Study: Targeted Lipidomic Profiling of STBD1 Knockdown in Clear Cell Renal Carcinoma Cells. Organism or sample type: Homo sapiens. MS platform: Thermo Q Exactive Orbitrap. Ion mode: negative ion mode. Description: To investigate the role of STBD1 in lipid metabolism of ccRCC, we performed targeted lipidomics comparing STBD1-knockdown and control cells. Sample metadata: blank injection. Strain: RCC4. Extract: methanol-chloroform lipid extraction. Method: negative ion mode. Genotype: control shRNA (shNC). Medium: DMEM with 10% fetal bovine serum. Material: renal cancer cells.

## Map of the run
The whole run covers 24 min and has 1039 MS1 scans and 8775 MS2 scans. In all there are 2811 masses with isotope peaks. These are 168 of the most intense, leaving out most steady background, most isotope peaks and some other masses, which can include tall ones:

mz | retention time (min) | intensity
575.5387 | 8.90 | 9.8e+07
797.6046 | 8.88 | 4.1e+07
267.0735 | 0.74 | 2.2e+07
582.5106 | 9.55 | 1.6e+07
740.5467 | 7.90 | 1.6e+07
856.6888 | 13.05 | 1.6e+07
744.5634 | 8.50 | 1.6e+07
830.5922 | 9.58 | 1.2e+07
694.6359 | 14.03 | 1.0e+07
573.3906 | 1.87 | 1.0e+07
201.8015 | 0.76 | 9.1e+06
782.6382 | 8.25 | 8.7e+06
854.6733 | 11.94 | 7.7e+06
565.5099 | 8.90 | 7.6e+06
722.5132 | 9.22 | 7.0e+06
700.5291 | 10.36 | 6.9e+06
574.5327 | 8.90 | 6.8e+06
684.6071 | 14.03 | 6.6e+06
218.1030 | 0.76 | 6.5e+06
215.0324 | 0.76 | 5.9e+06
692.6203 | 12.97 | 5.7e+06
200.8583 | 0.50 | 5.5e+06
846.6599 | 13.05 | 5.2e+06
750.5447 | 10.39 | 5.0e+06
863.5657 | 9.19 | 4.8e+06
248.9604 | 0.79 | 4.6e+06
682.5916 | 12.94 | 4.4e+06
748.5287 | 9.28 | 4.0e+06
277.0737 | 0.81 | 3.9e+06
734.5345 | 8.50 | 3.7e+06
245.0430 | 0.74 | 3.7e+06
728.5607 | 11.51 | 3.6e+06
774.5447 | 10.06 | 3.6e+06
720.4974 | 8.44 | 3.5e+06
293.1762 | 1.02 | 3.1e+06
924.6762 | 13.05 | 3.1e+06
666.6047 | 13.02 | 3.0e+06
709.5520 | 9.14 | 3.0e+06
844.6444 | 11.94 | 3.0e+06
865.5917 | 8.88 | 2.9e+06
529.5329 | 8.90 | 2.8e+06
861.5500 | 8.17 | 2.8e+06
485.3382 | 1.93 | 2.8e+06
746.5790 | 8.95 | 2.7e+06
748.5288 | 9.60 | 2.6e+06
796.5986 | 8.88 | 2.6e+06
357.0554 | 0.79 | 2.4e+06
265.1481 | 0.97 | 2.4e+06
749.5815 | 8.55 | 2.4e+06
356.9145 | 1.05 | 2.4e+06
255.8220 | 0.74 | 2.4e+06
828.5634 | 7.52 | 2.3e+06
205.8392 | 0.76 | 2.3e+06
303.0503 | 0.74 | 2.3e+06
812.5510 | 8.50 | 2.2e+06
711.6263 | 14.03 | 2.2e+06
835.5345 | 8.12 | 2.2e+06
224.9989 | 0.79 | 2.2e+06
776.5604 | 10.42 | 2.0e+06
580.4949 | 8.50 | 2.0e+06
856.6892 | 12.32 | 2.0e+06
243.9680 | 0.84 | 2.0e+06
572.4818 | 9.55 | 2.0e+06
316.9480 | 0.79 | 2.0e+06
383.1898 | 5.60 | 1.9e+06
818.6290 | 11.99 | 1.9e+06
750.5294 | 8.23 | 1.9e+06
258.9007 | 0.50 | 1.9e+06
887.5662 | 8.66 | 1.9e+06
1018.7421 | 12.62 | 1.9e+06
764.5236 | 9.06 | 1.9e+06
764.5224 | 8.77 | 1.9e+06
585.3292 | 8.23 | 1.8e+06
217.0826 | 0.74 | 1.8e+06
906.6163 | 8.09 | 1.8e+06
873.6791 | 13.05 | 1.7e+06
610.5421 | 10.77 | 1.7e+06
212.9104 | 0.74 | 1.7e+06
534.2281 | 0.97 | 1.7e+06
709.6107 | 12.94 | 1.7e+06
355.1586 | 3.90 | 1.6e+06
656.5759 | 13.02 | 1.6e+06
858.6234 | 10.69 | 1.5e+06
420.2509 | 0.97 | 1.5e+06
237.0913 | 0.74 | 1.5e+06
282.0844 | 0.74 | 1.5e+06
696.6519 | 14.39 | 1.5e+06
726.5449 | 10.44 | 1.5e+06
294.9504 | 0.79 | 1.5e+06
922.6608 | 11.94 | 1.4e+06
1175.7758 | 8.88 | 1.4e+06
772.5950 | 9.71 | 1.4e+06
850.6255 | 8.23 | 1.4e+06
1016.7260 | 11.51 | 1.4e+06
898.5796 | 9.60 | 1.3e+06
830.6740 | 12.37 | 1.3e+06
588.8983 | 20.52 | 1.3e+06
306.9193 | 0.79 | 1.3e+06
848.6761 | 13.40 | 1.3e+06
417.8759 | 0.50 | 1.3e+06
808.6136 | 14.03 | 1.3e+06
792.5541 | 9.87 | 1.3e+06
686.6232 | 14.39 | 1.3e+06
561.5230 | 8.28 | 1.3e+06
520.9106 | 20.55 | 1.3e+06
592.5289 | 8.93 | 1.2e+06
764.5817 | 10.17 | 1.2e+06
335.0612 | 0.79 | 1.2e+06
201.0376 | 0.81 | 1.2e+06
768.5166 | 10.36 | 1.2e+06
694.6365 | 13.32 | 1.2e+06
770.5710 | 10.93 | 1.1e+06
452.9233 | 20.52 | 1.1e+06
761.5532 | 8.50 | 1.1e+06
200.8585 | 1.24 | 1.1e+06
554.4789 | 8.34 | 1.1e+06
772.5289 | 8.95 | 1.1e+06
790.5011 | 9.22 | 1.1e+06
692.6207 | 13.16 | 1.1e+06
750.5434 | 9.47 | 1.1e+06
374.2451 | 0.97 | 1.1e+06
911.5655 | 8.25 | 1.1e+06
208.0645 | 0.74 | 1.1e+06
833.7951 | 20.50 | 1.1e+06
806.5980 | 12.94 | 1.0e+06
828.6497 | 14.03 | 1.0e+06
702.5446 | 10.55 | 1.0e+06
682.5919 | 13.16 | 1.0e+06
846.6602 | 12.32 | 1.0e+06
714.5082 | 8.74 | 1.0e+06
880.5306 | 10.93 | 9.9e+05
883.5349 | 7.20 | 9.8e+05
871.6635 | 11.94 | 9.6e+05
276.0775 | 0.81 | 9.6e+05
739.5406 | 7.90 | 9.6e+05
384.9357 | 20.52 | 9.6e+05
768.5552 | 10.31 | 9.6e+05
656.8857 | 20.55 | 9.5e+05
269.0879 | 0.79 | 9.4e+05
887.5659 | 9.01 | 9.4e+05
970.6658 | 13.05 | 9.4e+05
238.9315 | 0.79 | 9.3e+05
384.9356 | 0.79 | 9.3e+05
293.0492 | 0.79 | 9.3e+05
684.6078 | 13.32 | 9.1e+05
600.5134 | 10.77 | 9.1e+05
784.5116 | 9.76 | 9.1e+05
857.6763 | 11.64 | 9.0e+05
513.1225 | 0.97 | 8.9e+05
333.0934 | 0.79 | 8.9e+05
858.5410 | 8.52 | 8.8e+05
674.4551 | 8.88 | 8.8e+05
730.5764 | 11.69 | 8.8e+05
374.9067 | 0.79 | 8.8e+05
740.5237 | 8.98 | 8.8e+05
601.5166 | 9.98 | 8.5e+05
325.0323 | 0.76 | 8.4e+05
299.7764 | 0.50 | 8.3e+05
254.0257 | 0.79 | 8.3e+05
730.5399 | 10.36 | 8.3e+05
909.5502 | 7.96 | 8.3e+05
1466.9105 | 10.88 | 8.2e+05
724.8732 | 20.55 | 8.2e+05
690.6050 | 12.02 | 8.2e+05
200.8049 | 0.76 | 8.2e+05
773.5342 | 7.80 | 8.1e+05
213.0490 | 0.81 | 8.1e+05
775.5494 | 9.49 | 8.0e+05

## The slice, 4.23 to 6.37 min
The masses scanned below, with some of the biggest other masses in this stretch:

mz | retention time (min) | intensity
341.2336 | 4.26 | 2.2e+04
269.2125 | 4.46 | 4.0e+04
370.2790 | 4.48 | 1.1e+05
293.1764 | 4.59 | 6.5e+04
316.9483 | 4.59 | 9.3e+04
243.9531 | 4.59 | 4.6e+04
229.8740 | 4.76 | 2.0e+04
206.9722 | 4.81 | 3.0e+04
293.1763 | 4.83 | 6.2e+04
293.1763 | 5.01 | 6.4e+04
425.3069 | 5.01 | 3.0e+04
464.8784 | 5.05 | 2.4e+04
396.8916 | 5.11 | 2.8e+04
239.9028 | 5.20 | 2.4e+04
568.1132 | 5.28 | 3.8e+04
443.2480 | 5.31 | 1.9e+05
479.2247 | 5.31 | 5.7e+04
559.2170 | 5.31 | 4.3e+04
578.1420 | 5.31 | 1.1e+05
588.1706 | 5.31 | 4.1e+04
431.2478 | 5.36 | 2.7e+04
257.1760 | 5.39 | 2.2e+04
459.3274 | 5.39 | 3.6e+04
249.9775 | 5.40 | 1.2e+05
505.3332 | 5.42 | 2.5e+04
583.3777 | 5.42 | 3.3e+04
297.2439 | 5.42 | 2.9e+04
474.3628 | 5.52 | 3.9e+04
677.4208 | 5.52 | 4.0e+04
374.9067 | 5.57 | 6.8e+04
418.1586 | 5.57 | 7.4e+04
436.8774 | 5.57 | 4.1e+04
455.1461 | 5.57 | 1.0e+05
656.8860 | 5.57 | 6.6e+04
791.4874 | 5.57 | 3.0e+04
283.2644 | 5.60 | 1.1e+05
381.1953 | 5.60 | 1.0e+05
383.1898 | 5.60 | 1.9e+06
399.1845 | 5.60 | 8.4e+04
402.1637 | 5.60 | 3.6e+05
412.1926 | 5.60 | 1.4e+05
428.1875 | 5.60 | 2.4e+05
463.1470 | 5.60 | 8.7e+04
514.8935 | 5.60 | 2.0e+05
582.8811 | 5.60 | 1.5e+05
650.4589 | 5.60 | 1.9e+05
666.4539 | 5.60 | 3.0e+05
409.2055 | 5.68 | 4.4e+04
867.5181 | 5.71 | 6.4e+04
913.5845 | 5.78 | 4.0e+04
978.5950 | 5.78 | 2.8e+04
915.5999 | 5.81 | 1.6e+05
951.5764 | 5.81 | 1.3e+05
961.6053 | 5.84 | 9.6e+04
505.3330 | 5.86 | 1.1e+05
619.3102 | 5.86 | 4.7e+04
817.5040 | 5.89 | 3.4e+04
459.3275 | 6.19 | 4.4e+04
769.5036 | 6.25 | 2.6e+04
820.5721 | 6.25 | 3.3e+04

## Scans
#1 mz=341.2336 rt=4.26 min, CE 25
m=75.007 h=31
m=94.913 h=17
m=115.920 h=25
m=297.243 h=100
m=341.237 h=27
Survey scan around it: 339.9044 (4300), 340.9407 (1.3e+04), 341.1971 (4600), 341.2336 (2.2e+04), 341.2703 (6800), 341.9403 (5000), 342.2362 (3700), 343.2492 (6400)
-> Best ion formula, uncertain: C19H33O5-. The spectrum may be mixed.
Fragment ions: 341.237 = precursor; 297.243 = C18H33O3- (CO2 lost)

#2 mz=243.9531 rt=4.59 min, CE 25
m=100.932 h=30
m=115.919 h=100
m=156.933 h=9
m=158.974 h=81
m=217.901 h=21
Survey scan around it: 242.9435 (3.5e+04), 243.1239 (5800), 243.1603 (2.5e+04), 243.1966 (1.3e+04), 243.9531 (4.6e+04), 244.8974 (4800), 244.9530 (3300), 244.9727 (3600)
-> Reads as inorganic or metal-containing ion.

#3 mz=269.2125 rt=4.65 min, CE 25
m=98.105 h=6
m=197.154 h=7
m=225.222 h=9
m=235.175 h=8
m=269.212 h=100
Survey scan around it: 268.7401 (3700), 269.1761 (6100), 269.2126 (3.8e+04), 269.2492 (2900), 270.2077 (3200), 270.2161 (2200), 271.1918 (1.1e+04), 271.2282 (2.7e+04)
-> Ion formula C16H29O3-; adduct and structure open.
Candidates for C16H30O3 [M-H]-, with the chance of each: 14% 3-oxopalmitic acid, CCCCCCCCCCCCCC(=O)CC(=O)O; 3% 4-keto palmitic acid, CCCCCCCCCCCCC(=O)CCC(=O)O; 83% none of these
Fragment ions: 269.212 = precursor; 225.222 = C15H29O- (CO2 lost); 197.154 = C12H21O2- (C4H8O lost)

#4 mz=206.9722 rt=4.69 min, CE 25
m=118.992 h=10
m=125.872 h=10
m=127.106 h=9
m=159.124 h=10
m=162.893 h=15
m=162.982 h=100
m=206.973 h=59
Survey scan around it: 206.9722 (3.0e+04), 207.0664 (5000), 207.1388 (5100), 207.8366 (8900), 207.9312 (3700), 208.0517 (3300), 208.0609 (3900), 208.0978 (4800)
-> Reads as inorganic or metal-containing ion.

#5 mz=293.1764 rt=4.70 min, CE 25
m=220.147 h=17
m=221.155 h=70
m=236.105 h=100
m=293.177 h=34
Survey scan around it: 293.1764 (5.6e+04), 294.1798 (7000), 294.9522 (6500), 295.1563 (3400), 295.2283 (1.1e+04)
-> C17H25O4-; most likely C17H26O4 as [M-H]-. No structure assigned.
Candidates for C17H26O4 [M-H]-, with the chance of each: 37% CC(C)(C)C1=CC(O)(CCC(=O)O)C=C(C(C)(C)C)C1=O; 4% CCOC(=O)C1=CC(O)(C(C)(C)C)C(=O)C(C(C)(C)C)=C1; 4% (3,5-ditert-butyl-4-hydroxyphenyl) 3-hydroxypropanoate, CC(C)(C)c1cc(OC(=O)CCO)cc(C(C)(C)C)c1O; 55% none of these
Fragment ions: 293.177 = precursor; 236.105 = C13H16O4-•; 221.155 = C14H21O2- (C3H4O2 lost); 220.147 = C14H20O2-•

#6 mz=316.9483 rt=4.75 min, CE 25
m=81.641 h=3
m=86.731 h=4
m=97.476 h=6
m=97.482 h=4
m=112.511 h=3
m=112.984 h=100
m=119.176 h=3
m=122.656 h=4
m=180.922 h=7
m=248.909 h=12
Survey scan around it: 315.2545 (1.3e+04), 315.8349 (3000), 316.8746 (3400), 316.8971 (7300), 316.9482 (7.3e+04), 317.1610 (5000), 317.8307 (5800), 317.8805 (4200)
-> Reads as inorganic or metal-containing ion.

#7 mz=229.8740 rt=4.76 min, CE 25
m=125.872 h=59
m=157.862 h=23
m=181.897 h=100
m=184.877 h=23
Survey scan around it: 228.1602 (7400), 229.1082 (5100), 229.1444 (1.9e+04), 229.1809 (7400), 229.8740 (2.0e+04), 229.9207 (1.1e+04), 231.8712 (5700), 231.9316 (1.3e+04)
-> Reads as inorganic or metal-containing ion.

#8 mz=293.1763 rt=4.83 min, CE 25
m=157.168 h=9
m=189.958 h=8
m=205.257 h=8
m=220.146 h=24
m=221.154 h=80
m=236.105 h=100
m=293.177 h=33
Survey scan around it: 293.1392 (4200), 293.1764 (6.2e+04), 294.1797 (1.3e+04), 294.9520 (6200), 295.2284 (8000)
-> C17H25O4-; most likely C17H26O4 as [M-H]-. No structure assigned.
Candidates for C17H26O4 [M-H]-, with the chance of each: 36% CC(C)(C)C1=CC(O)(CCC(=O)O)C=C(C(C)(C)C)C1=O; 4% CCOC(=O)C1=CC(O)(C(C)(C)C)C(=O)C(C(C)(C)C)=C1; 4% (3,5-ditert-butyl-4-hydroxyphenyl) 3-hydroxypropanoate, CC(C)(C)c1cc(OC(=O)CCO)cc(C(C)(C)C)c1O; 56% none of these
Fragment ions: 293.177 = precursor; 236.105 = C13H16O4-•; 221.154 = C14H21O2- (C3H4O2 lost); 220.146 = C14H20O2-•

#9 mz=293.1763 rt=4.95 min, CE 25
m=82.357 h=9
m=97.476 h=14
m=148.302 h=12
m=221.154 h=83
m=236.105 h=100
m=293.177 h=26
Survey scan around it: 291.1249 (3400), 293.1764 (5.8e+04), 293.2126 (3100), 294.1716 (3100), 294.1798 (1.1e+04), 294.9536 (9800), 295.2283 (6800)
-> C17H25O4-; most likely C17H26O4 as [M-H]-. No structure assigned.
Fragment ions: 293.177 = precursor; 236.105 = C13H16O4-•; 221.154 = C14H21O2- (C3H4O2 lost)

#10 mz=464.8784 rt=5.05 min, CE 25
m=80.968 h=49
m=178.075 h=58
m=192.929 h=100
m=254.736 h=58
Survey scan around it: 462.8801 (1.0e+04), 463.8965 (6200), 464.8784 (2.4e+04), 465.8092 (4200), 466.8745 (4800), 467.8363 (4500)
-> Reads as inorganic or metal-containing ion.

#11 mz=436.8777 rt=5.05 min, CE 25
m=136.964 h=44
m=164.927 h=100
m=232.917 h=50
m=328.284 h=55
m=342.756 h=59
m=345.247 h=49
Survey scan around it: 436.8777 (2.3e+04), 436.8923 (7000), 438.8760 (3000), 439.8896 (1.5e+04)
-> Reads as inorganic or metal-containing ion.

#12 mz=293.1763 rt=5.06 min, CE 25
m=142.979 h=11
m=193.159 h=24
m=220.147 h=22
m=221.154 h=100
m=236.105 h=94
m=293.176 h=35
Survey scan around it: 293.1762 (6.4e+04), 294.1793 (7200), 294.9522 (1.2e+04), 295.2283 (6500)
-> C17H25O4-; most likely C17H26O4 as [M-H]-. No structure assigned.
Candidates for C17H26O4 [M-H]-, with the chance of each: 36% CC(C)(C)C1=CC(O)(CCC(=O)O)C=C(C(C)(C)C)C1=O; 4% CCOC(=O)C1=CC(O)(C(C)(C)C)C(=O)C(C(C)(C)C)=C1; 4% (3,5-ditert-butyl-4-hydroxyphenyl) 3-hydroxypropanoate, CC(C)(C)c1cc(OC(=O)CCO)cc(C(C)(C)C)c1O; 56% none of these
Fragment ions: 293.176 = precursor; 236.105 = C13H16O4-•; 221.154 = C14H21O2- (C3H4O2 lost); 220.147 = C14H20O2-•

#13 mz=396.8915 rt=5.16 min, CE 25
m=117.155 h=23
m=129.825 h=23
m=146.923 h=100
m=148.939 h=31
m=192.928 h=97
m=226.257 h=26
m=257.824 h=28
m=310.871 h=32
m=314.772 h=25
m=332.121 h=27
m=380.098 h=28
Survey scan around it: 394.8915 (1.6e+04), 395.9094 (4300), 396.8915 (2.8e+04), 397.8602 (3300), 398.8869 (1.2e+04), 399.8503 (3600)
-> Reads as inorganic or metal-containing ion.

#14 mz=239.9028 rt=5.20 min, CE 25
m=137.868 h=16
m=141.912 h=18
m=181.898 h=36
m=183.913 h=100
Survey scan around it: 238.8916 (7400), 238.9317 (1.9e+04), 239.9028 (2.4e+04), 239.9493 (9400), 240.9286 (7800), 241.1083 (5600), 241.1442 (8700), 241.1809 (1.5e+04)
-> Reads as inorganic or metal-containing ion.

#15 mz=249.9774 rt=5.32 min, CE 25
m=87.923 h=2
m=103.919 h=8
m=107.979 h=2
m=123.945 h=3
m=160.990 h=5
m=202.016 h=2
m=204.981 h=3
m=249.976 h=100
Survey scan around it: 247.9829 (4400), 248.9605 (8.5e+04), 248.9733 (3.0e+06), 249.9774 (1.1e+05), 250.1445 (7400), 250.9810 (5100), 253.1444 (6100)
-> Reads as inorganic or metal-containing ion.

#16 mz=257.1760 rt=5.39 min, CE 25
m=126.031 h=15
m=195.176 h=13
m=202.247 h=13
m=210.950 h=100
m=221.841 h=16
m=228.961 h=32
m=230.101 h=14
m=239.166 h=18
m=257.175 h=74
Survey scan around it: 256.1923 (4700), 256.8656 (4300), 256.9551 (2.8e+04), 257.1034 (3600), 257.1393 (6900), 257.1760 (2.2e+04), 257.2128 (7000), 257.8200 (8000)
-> Best ion formula, uncertain: C14H25O4-. Much of the strong signal is not assigned to this ion. The spectrum may be mixed.

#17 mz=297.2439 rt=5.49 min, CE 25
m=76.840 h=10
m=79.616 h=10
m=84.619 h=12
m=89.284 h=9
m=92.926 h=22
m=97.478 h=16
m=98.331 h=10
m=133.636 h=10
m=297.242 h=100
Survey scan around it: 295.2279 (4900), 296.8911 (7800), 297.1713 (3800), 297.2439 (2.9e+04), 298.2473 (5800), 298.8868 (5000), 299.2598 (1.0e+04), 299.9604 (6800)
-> Ion formula C18H33O3-; adduct and structure open. This scan alone may not settle the call.

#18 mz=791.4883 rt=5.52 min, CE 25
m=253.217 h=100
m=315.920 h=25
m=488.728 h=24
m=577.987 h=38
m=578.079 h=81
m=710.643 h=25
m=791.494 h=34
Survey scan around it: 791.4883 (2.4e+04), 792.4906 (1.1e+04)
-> Best ion formula, uncertain: C44H72O10P-. This scan alone may not settle the call. Much of the strong signal is not assigned to this ion.

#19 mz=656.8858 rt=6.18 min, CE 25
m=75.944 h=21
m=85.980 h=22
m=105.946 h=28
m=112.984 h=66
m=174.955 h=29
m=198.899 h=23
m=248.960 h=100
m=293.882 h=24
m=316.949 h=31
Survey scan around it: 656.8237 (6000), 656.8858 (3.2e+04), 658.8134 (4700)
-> Reads as inorganic or metal-containing ion.

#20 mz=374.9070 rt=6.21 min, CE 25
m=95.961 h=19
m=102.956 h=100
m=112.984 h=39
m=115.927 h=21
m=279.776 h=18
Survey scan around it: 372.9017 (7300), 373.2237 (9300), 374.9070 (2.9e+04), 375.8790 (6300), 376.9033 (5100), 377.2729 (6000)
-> Reads as inorganic or metal-containing ion.

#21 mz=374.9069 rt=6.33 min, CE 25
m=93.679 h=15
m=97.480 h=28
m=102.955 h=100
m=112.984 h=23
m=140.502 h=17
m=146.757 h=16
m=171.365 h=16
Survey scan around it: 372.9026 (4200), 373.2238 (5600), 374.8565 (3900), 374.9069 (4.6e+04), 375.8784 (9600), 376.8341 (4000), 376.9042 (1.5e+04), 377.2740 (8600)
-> Likely salt cluster ion: C5H5O10ClNa5-.

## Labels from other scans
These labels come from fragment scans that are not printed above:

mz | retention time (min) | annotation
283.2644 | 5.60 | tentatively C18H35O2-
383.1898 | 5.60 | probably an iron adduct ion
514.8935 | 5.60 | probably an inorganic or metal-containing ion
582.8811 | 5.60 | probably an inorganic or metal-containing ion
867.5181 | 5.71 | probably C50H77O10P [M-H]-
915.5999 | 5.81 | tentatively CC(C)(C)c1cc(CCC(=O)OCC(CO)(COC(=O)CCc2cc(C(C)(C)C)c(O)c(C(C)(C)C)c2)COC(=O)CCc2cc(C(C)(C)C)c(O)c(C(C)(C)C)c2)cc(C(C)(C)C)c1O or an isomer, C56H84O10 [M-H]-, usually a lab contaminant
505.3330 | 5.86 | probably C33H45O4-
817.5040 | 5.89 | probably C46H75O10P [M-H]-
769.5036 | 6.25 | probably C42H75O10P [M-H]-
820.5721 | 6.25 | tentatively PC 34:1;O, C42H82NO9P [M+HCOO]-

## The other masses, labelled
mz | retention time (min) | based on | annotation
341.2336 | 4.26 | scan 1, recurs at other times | tentatively C19H33O5- (the spectrum may be mixed) (perhaps background, or a peak's tail)
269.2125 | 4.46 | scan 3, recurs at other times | C16H29O3- (perhaps background, or a peak's tail)
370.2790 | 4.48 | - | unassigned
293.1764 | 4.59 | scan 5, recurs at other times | probably C17H26O4 [M-H]- (perhaps background, or a peak's tail)
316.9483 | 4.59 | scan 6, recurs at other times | probably an inorganic or metal-containing ion (perhaps background, or a peak's tail)
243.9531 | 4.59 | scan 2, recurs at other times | probably an inorganic or metal-containing ion (perhaps background, or a peak's tail)
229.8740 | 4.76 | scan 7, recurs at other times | probably an inorganic or metal-containing ion (perhaps background, or a peak's tail)
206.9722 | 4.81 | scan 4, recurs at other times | probably an inorganic or metal-containing ion (perhaps background, or a peak's tail)
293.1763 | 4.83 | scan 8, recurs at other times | probably C17H26O4 [M-H]- (perhaps background, or a peak's tail)
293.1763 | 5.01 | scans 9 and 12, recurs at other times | probably C17H26O4 [M-H]- (perhaps background, or a peak's tail)
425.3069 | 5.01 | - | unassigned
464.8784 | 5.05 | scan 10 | probably an inorganic or metal-containing ion
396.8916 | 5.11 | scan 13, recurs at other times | probably an inorganic or metal-containing ion (perhaps background, or a peak's tail)
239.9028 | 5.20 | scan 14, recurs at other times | probably an inorganic or metal-containing ion (perhaps background, or a peak's tail)
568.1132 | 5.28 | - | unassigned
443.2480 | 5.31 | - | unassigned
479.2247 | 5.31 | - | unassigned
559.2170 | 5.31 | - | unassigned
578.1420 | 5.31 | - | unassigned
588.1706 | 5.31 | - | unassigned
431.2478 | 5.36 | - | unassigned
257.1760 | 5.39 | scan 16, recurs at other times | tentatively C14H25O4- (the spectrum may be mixed) (perhaps background, or a peak's tail)
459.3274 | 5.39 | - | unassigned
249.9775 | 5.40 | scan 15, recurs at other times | probably an inorganic or metal-containing ion (perhaps background, or a peak's tail)
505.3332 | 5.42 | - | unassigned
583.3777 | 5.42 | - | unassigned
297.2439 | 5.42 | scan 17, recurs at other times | probably C18H33O3- (perhaps background, or a peak's tail)
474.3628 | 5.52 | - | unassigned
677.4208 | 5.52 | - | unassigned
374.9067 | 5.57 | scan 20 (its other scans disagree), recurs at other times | probably an inorganic or metal-containing ion (perhaps background, or a peak's tail)
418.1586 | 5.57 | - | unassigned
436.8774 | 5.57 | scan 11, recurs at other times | probably an inorganic or metal-containing ion (perhaps background, or a peak's tail)
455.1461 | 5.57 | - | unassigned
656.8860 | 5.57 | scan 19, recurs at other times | probably an inorganic or metal-containing ion (perhaps background, or a peak's tail)
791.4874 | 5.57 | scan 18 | tentatively C44H72O10P- (the spectrum may be mixed)
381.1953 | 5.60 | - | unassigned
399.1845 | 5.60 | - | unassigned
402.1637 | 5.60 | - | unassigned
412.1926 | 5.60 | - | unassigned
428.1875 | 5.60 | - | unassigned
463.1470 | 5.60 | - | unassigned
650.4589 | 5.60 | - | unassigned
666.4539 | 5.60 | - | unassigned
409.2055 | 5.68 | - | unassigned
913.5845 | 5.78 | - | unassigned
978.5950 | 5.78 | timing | probably [M+NO3]- of the molecule that gives 915.5999 (C56H84O10), usually a lab contaminant
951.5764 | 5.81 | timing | probably [M+Cl]- of the molecule that gives 915.5999 (C56H84O10), usually a lab contaminant
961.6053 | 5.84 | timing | probably [M+HCOO]- of the molecule that gives 915.5999 (C56H84O10), usually a lab contaminant
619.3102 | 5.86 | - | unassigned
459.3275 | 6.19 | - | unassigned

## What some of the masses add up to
- At 5.81 min, 4 masses probably come from one molecule, tentatively CC(C)(C)c1cc(CCC(=O)OCC(CO)(COC(=O)CCc2cc(C(C)(C)C)c(O)c(C(C)(C)C)c2)COC(=O)CCc2cc(C(C)(C)C)c(O)c(C(C)(C)C)c2)cc(C(C)(C)C)c1O or an isomer (C56H84O10), usually a lab contaminant: 915.5999 [M-H]-, 961.6053 [M+HCOO]-, 951.5764 [M+Cl]- and 978.5950 [M+NO3]-.